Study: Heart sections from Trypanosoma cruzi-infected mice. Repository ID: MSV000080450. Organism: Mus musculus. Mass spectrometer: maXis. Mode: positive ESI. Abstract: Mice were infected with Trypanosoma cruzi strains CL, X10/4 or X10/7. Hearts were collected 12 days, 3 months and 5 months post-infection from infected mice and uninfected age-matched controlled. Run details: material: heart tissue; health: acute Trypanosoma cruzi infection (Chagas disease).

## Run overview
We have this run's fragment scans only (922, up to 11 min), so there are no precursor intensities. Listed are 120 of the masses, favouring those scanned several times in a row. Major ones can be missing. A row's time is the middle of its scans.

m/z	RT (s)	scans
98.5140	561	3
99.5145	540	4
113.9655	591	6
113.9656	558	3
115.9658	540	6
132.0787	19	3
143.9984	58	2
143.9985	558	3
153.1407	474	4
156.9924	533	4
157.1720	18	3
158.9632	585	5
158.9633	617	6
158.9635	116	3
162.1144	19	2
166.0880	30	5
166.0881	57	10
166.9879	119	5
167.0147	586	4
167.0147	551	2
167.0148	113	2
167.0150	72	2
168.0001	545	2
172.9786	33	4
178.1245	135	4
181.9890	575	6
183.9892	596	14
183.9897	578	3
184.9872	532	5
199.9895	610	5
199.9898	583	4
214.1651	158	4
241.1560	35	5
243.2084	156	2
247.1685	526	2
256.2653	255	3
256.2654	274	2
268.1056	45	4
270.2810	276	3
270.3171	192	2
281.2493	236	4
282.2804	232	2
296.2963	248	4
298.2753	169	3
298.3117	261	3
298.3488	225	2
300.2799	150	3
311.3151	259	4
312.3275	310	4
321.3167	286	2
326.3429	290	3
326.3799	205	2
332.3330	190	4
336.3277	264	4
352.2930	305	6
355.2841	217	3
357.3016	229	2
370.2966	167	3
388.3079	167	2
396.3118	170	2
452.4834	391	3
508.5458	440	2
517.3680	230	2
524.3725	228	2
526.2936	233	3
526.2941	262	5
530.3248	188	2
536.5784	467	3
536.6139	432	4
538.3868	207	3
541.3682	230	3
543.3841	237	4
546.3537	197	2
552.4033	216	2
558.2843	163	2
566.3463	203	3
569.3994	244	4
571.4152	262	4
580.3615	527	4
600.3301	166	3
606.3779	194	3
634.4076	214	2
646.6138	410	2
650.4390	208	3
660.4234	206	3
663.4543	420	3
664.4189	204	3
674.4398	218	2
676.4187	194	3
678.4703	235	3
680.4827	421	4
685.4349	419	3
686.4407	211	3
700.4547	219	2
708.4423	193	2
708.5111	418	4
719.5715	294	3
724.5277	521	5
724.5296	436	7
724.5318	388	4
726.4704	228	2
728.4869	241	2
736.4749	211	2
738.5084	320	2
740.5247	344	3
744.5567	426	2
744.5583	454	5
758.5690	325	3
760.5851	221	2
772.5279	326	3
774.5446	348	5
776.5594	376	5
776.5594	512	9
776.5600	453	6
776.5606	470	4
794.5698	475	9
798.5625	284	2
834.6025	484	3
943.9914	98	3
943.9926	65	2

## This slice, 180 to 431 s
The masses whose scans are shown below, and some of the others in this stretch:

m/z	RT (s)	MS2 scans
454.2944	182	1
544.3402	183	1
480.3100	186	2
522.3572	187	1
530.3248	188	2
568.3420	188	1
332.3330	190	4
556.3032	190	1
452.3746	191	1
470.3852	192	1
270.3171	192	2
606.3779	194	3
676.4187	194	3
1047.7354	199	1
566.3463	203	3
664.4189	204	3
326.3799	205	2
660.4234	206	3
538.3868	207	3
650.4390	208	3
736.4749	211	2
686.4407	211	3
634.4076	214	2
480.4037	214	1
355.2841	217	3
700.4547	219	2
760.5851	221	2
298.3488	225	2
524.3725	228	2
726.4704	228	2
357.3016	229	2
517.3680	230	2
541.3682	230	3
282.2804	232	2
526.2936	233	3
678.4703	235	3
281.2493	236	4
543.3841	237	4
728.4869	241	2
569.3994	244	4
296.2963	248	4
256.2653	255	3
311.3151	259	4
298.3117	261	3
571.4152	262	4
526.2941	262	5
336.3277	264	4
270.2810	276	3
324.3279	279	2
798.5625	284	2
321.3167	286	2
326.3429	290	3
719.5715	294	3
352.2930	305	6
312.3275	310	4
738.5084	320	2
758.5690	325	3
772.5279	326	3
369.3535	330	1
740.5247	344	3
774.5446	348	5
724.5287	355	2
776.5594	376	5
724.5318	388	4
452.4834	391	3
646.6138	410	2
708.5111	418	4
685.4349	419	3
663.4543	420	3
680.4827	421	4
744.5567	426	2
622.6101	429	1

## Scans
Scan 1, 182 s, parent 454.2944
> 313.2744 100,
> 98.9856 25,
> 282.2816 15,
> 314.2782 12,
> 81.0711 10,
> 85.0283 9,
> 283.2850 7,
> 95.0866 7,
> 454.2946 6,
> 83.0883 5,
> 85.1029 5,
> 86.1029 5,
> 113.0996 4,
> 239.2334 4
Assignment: lysophosphatidylethanolamine; LPE 16:0; C21H44NO7P; [M+H]+.
Fragment ions:
  m/z 81.0711 C6H9+
  m/z 85.0283 C4H5O2+
  m/z 85.1029 C6H13+
  m/z 95.0866 C7H11+
  m/z 98.9856 H4O4P+
  m/z 282.2816 C18H36NO+
  m/z 313.2744 C19H37O3+
  m/z 454.2946 C21H45NO7P+ precursor

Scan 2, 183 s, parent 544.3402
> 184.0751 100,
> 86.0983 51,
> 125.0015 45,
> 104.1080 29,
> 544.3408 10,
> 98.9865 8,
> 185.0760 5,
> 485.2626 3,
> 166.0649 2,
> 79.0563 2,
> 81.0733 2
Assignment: The ion is C26H52NNaO7P+. This ion alone may not settle the call.
Fragment ions:
  m/z 86.0983 C5H12N+
  m/z 104.1080 C5H14NO+
  m/z 544.3408 C26H52NNaO7P+ precursor

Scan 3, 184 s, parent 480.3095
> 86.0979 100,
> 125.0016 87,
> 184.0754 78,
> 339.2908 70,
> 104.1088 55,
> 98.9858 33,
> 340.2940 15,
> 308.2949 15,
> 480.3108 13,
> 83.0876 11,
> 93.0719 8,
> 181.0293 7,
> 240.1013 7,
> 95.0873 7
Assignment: The ion is C23H47NO7P+. Class: Glycerophospholipids.
Fragment ions:
  m/z 83.0876 C6H11+
  m/z 86.0979 C5H12N+
  m/z 93.0719 C7H9+
  m/z 95.0873 C7H11+
  m/z 98.9858 H4O4P+
  m/z 104.1088 C5H14NO+
  m/z 184.0754 C5H15NO4P+
  m/z 240.1013 C8H19NO5P+
  m/z 308.2949 C20H38NO+
  m/z 339.2908 C21H39O3+
  m/z 480.3108 C23H47NO7P+ precursor

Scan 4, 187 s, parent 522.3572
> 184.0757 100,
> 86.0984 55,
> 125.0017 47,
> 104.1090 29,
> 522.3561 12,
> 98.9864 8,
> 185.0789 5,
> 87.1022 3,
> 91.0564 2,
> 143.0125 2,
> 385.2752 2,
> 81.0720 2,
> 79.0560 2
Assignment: Fragments are those of a lysophosphatidylcholine. Mass fits LPC 18:1, C26H52NO7P, as [M+H]+.
Fragment ions:
  m/z 86.0984 C5H12N+
  m/z 98.9864 H4O4P+
  m/z 104.1090 C5H14NO+
  m/z 184.0757 C5H15NO4P+
  m/z 522.3561 C26H53NO7P+ precursor

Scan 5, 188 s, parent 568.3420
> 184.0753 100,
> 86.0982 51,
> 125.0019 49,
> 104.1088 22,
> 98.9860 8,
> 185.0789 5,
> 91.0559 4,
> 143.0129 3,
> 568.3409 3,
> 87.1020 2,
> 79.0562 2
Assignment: Lipid: LPC 22:6 (C30H50NO7P, [M+H]+).
Fragment ions:
  m/z 86.0982 C5H12N+
  m/z 98.9860 H4O4P+
  m/z 104.1088 C5H14NO+
  m/z 184.0753 C5H15NO4P+

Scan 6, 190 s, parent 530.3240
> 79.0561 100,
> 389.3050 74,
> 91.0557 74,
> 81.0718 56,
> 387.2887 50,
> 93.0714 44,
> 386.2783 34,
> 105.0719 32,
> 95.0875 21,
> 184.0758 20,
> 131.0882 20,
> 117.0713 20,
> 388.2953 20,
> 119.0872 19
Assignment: The ion is C27H49NO7P+.
Fragment ions:
  m/z 79.0561 C6H7+
  m/z 81.0718 C6H9+
  m/z 91.0557 C7H7+
  m/z 93.0714 C7H9+
  m/z 95.0875 C7H11+
  m/z 105.0719 C8H9+
  m/z 117.0713 C9H9+
  m/z 119.0872 C9H11+
  m/z 131.0882 C10H11+

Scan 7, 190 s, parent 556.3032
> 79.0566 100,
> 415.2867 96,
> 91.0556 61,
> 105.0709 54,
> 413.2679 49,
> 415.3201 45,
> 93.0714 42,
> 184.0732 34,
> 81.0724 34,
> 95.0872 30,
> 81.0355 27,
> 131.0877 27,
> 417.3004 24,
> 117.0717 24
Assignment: The ion is C28H47NO8P+.
Fragment ions:
  m/z 79.0566 C6H7+
  m/z 81.0355 C5H5O+
  m/z 81.0724 C6H9+
  m/z 91.0556 C7H7+
  m/z 93.0714 C7H9+
  m/z 95.0872 C7H11+
  m/z 105.0709 C8H9+
  m/z 117.0717 C9H9+
  m/z 131.0877 C10H11+

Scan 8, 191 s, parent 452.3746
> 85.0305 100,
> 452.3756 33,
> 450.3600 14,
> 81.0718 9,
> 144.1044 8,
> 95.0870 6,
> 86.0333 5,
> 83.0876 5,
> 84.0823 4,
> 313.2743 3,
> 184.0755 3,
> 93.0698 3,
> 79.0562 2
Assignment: The ion is C27H50NO4+. Class: Fatty Acyls.
Fragment ions:
  m/z 81.0718 C6H9+
  m/z 83.0876 C6H11+
  m/z 84.0823 C5H10N+
  m/z 85.0305 C4H5O2+
  m/z 95.0870 C7H11+
  m/z 144.1044 C7H14NO2+
  m/z 452.3756 C27H50NO4+ precursor

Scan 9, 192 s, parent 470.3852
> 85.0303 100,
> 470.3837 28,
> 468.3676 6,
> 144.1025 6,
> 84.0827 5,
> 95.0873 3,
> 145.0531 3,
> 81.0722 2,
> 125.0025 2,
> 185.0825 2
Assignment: Level 3: CAR 20:1;O | C27H51NO5 | [M+H]+. The places of the oxygens and of any double bond are not determined.
Fragment ions:
  m/z 84.0827 C5H10N+
  m/z 85.0303 C4H5O2+
  m/z 144.1025 C7H14NO2+

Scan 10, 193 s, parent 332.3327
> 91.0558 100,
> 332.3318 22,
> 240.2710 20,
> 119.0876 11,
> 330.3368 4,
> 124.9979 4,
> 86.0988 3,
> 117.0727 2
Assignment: [M]+ of C23H42N: Benzyl-dimethyl-tetradecylammonium, CCCCCCCCCCCCCC[N+](C)(C)Cc1ccccc1, or an isomer much like it.
Fragment ions:
  m/z 91.0558 C7H7+
  m/z 119.0876 C9H11+
  m/z 240.2710 C16H34N+
  m/z 332.3318 C23H42N+ precursor

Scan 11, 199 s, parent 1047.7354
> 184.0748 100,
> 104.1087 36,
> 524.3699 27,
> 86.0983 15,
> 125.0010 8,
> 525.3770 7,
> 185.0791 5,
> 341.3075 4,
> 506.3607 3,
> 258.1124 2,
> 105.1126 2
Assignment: The ion is C52H109N2O14P2+.
Fragment ions:
  m/z 86.0983 C5H12N+
  m/z 104.1087 C5H14NO+
  m/z 184.0748 C5H15NO4P+
  m/z 341.3075 C21H41O3+

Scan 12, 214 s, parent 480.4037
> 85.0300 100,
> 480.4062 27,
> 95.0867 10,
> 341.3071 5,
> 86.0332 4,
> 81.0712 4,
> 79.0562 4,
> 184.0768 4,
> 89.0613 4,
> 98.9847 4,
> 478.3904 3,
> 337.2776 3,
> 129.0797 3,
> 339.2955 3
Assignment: The ion is C29H54NO4+. Class: Fatty Acyls.
Fragment ions:
  m/z 85.0300 C4H5O2+
  m/z 95.0867 C7H11+
  m/z 341.3071 C21H41O3+
  m/z 480.4062 C29H54NO4+ precursor

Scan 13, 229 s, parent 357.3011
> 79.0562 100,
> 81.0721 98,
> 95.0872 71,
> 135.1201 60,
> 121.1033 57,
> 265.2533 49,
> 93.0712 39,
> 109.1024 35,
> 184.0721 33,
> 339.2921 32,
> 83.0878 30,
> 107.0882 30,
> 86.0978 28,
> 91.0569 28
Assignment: Ion C21H41O4+; neutral C21H40O4, RDBE 2; structure open.
Fragment ions:
  m/z 79.0562 C6H7+
  m/z 81.0721 C6H9+
  m/z 83.0878 C6H11+
  m/z 91.0569 C7H7+
  m/z 93.0712 C7H9+
  m/z 95.0872 C7H11+
  m/z 107.0882 C8H11+
  m/z 109.1024 C8H13+
  m/z 121.1033 C9H13+
  m/z 135.1201 C10H15+
  m/z 265.2533 C18H33O+
  m/z 339.2921 C21H39O3+

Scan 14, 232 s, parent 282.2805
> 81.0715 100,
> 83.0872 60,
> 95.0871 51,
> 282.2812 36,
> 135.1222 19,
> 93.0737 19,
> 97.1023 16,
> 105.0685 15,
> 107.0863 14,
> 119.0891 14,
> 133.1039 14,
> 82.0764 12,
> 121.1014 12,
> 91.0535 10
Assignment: The ion is C18H36NO+.
Fragment ions:
  m/z 81.0715 C6H9+
  m/z 83.0872 C6H11+
  m/z 91.0535 C7H7+
  m/z 95.0871 C7H11+
  m/z 97.1023 C7H13+
  m/z 107.0863 C8H11+
  m/z 121.1014 C9H13+
  m/z 133.1039 C10H13+
  m/z 282.2812 C18H36NO+ precursor

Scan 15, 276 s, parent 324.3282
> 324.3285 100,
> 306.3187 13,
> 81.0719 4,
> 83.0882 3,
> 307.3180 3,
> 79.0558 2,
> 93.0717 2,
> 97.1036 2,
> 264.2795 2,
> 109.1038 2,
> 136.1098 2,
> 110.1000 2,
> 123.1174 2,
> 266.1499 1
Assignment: Ion formula probably C21H42NO+.
Fragment ions:
  m/z 79.0558 C6H7+
  m/z 81.0719 C6H9+
  m/z 83.0882 C6H11+
  m/z 93.0717 C7H9+
  m/z 97.1036 C7H13+
  m/z 109.1038 C8H13+
  m/z 123.1174 C9H15+
  m/z 306.3187 C21H40N+
  m/z 324.3285 C21H42NO+ precursor

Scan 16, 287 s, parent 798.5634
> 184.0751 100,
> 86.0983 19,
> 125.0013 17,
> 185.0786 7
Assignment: Lipid PC 36:4;O (C44H80NO9P, [M+H]+); chains and positions are not fixed.
Fragment ions:
  m/z 86.0983 C5H12N+
  m/z 184.0751 C5H15NO4P+

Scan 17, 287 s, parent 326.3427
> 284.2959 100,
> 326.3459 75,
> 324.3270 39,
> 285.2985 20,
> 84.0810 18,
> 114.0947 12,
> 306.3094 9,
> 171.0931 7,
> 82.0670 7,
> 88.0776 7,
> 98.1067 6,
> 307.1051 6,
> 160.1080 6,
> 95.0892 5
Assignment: The ion is C21H44NO+.
Possible structures for C21H43NO [M+H]+ (probability):
  N-propyloctadecanamide, CCCCCCCCCCCCCCCCCC(=O)NCCC, p=14%
  not listed, p=86%
Fragment ions:
  m/z 82.0670 C5H8N+
  m/z 84.0810 C5H10N+
  m/z 88.0776 C4H10NO+
  m/z 284.2959 C18H38NO+
  m/z 326.3459 C21H44NO+ precursor

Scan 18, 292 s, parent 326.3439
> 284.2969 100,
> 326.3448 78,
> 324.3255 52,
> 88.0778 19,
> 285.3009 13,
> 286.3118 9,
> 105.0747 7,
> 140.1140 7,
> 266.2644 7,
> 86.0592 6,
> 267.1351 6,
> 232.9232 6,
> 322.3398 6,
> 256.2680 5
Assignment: Likely formula C21H43NO ([M+H]+, ion C21H44NO+).
Possible structures for C21H43NO [M+H]+ (probability):
  N-propyloctadecanamide, CCCCCCCCCCCCCCCCCC(=O)NCCC, p=10%
  not listed, p=90%
Fragment ions:
  m/z 88.0778 C4H10NO+
  m/z 256.2680 C16H34NO+
  m/z 284.2969 C18H38NO+
  m/z 286.3118 C18H40NO+
  m/z 326.3448 C21H44NO+ precursor

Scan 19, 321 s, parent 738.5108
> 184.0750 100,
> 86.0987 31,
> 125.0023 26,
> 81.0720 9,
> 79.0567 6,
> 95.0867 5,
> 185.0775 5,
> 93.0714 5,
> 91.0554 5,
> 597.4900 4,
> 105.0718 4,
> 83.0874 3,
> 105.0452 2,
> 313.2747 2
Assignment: The ion is C41H73NO8P+.
Fragment ions:
  m/z 79.0567 C6H7+
  m/z 81.0720 C6H9+
  m/z 86.0987 C5H12N+
  m/z 91.0554 C7H7+
  m/z 93.0714 C7H9+
  m/z 95.0867 C7H11+
  m/z 184.0750 C5H15NO4P+

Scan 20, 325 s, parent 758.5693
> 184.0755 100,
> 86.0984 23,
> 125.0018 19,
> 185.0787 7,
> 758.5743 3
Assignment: [M+H]+ of PC 34:2, C42H80NO8P (rule-based lipid annotation). Sum composition; the individual chains are not resolved.
Fragment ions:
  m/z 86.0984 C5H12N+
  m/z 184.0755 C5H15NO4P+
  m/z 758.5743 C42H81NO8P+ precursor

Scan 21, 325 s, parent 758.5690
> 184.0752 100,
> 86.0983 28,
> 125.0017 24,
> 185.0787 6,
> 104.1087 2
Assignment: PC 34:2, C42H80NO8P, [M+H]+; phosphatidylcholine by its class-specific fragments.
Fragment ions:
  m/z 86.0983 C5H12N+
  m/z 184.0752 C5H15NO4P+

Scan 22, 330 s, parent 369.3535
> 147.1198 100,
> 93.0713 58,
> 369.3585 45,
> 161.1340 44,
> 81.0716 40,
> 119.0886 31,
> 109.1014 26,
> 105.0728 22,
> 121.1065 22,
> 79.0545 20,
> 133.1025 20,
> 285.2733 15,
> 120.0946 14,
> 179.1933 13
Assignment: Ion formula probably C27H45+.
Fragment ions:
  m/z 79.0545 C6H7+
  m/z 81.0716 C6H9+
  m/z 93.0713 C7H9+
  m/z 105.0728 C8H9+
  m/z 109.1014 C8H13+
  m/z 119.0886 C9H11+
  m/z 133.1025 C10H13+
  m/z 147.1198 C11H15+
  m/z 161.1340 C12H17+
  m/z 369.3585 C27H45+ precursor

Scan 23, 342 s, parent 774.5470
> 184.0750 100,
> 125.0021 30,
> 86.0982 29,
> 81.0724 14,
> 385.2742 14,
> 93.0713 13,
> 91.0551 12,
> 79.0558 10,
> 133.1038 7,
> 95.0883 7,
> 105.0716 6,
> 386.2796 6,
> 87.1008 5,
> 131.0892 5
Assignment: The ion is C45H77NO7P+.
Fragment ions:
  m/z 79.0558 C6H7+
  m/z 81.0724 C6H9+
  m/z 86.0982 C5H12N+
  m/z 91.0551 C7H7+
  m/z 93.0713 C7H9+
  m/z 95.0883 C7H11+
  m/z 105.0716 C8H9+
  m/z 133.1038 C10H13+
  m/z 184.0750 C5H15NO4P+

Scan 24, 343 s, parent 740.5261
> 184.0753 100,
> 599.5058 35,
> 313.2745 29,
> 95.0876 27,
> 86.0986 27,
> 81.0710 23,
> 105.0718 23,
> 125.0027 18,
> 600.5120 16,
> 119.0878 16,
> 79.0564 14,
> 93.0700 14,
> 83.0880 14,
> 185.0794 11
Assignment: The ion is C41H75NO8P+.
Fragment ions:
  m/z 79.0564 C6H7+
  m/z 81.0710 C6H9+
  m/z 83.0880 C6H11+
  m/z 86.0986 C5H12N+
  m/z 93.0700 C7H9+
  m/z 95.0876 C7H11+
  m/z 105.0718 C8H9+
  m/z 119.0878 C9H11+
  m/z 184.0753 C5H15NO4P+
  m/z 313.2745 C19H37O3+

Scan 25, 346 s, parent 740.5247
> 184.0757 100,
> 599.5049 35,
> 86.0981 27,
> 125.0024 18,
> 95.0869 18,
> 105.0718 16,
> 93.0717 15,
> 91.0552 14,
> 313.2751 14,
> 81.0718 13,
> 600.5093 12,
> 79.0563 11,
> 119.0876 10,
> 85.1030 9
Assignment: The ion is C41H75NO8P+.
Fragment ions:
  m/z 79.0563 C6H7+
  m/z 81.0718 C6H9+
  m/z 85.1030 C6H13+
  m/z 86.0981 C5H12N+
  m/z 91.0552 C7H7+
  m/z 93.0717 C7H9+
  m/z 95.0869 C7H11+
  m/z 105.0718 C8H9+
  m/z 119.0876 C9H11+
  m/z 184.0757 C5H15NO4P+
  m/z 313.2751 C19H37O3+

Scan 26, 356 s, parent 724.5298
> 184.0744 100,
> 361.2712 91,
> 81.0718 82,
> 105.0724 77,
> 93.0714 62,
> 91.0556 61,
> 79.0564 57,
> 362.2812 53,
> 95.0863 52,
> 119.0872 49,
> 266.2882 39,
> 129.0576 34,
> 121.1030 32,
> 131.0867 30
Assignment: The ion is C41H75NO7P+.
Fragment ions:
  m/z 79.0564 C6H7+
  m/z 81.0718 C6H9+
  m/z 91.0556 C7H7+
  m/z 93.0714 C7H9+
  m/z 95.0863 C7H11+
  m/z 105.0724 C8H9+
  m/z 119.0872 C9H11+
  m/z 121.1030 C9H13+
  m/z 129.0576 C6H9O3+
  m/z 131.0867 C10H11+
  m/z 184.0744 C5H15NO4P+
  m/z 266.2882 C18H36N+

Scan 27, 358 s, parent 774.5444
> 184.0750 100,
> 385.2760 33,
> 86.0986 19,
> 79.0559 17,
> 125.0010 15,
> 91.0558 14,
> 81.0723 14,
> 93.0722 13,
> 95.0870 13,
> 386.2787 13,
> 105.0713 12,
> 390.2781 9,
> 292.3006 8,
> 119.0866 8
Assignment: The ion is C45H77NO7P+. Class: Glycerophospholipids.
Fragment ions:
  m/z 79.0559 C6H7+
  m/z 81.0723 C6H9+
  m/z 86.0986 C5H12N+
  m/z 91.0558 C7H7+
  m/z 93.0722 C7H9+
  m/z 95.0870 C7H11+
  m/z 105.0713 C8H9+
  m/z 119.0866 C9H11+
  m/z 184.0750 C5H15NO4P+
  m/z 292.3006 C20H38N+
  m/z 390.2781 C20H41NO4P+

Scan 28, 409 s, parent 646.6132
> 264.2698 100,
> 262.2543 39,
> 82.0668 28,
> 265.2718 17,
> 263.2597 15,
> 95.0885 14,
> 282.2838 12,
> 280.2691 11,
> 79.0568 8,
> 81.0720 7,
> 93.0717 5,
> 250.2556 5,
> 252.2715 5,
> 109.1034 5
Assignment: ceramide; Cer 42:3;O2; C42H79NO3; [M+H]+.
Fragment ions:
  m/z 79.0568 C6H7+
  m/z 81.0720 C6H9+
  m/z 82.0668 C5H8N+
  m/z 93.0717 C7H9+
  m/z 109.1034 C8H13+
  m/z 250.2556 C17H32N+
  m/z 252.2715 C17H34N+
  m/z 262.2543 C18H32N+
  m/z 264.2698 C18H34N+
  m/z 280.2691 C18H34NO+
  m/z 282.2838 C18H36NO+

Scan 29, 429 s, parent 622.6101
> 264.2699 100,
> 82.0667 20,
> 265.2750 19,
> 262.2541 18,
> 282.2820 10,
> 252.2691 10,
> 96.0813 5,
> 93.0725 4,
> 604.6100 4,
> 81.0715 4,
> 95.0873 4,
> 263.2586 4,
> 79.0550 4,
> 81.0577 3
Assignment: Likely formula C40H79NO3 ([M+H]+, ion C40H80NO3+).
Fragment ions:
  m/z 82.0667 C5H8N+
  m/z 93.0725 C7H9+
  m/z 96.0813 C6H10N+
  m/z 252.2691 C17H34N+
  m/z 262.2541 C18H32N+
  m/z 264.2699 C18H34N+
  m/z 282.2820 C18H36NO+
  m/z 604.6100 C40H78NO2+

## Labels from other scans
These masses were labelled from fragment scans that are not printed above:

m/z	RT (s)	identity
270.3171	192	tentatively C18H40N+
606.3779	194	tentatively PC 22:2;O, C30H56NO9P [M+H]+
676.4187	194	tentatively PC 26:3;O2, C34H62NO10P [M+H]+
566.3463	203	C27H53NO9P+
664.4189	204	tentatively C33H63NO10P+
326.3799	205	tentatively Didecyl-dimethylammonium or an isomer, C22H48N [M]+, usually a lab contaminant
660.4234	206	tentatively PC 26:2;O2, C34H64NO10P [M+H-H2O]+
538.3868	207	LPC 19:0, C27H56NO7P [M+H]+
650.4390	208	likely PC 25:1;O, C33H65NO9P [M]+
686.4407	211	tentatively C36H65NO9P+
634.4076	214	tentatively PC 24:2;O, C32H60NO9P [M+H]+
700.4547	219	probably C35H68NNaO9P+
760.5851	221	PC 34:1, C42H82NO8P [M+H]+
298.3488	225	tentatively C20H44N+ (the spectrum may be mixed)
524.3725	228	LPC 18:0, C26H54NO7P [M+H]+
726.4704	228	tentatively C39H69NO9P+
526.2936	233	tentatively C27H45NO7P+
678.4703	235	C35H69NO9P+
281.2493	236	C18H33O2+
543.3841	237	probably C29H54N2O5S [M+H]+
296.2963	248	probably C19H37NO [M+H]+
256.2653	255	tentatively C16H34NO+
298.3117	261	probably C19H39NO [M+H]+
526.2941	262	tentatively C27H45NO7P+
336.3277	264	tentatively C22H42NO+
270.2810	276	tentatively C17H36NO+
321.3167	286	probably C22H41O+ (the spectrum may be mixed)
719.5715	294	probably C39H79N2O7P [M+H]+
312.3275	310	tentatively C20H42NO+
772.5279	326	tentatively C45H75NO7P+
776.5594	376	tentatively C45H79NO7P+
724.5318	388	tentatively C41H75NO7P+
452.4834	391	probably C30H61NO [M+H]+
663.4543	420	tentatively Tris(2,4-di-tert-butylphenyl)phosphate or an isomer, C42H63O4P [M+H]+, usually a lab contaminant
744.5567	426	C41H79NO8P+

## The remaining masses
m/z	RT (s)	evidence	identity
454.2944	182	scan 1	LPE 16:0, C21H44NO7P [M+H]+
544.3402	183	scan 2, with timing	probably [M+Na]+ of the molecule that gives 522.3572 (LPC 18:1)
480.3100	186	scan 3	C23H47NO7P+
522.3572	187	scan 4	LPC 18:1, C26H52NO7P [M+H]+
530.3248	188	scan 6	C27H49NO7P+
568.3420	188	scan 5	LPC 22:6, C30H50NO7P [M+H]+
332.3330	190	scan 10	Benzyl-dimethyl-tetradecylammonium or an isomer, C23H42N [M]+, usually a lab contaminant
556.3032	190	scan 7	C28H47NO8P+
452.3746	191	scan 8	C27H50NO4+
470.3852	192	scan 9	CAR 20:1;O, C27H51NO5 [M+H]+
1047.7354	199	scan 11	C52H109N2O14P2+
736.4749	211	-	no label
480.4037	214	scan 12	C29H54NO4+
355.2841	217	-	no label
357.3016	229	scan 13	C21H41O4+
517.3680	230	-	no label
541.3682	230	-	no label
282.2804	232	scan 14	C18H36NO+
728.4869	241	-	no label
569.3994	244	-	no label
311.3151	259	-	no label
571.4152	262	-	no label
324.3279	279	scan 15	tentatively C21H42NO+
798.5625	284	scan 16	PC 36:4;O, C44H80NO9P [M+H]+
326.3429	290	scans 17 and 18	probably C21H43NO [M+H]+
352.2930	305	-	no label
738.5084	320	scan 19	C41H73NO8P+
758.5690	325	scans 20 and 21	PC 34:2, C42H80NO8P [M+H]+
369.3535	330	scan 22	tentatively C27H45+
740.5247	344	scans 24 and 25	C41H75NO8P+
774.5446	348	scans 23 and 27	C45H77NO7P+
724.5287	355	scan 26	C41H75NO7P+
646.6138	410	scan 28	Cer 42:3;O2, C42H79NO3 [M+H]+
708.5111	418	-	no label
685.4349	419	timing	probably [M+Na]+ of the molecule that gives 663.4543 (tentatively Tris(2,4-di-tert-butylphenyl)phosphate or an isomer), usually a lab contaminant
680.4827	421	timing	probably [M+NH4]+ of the molecule that gives 663.4543 (tentatively Tris(2,4-di-tert-butylphenyl)phosphate or an isomer), usually a lab contaminant
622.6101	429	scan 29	probably C40H79NO3 [M+H]+

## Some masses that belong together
- At 187 s, 2 masses probably come from one molecule, LPC 18:1 (C26H52NO7P): 522.3572 [M+H]+ and 544.3402 [M+Na]+.
- At 420 s, 3 masses probably come from one molecule, tentatively Tris(2,4-di-tert-butylphenyl)phosphate or an isomer (C42H63O4P), usually a lab contaminant: 663.4543 [M+H]+, 685.4349 [M+Na]+ and 680.4827 [M+NH4]+.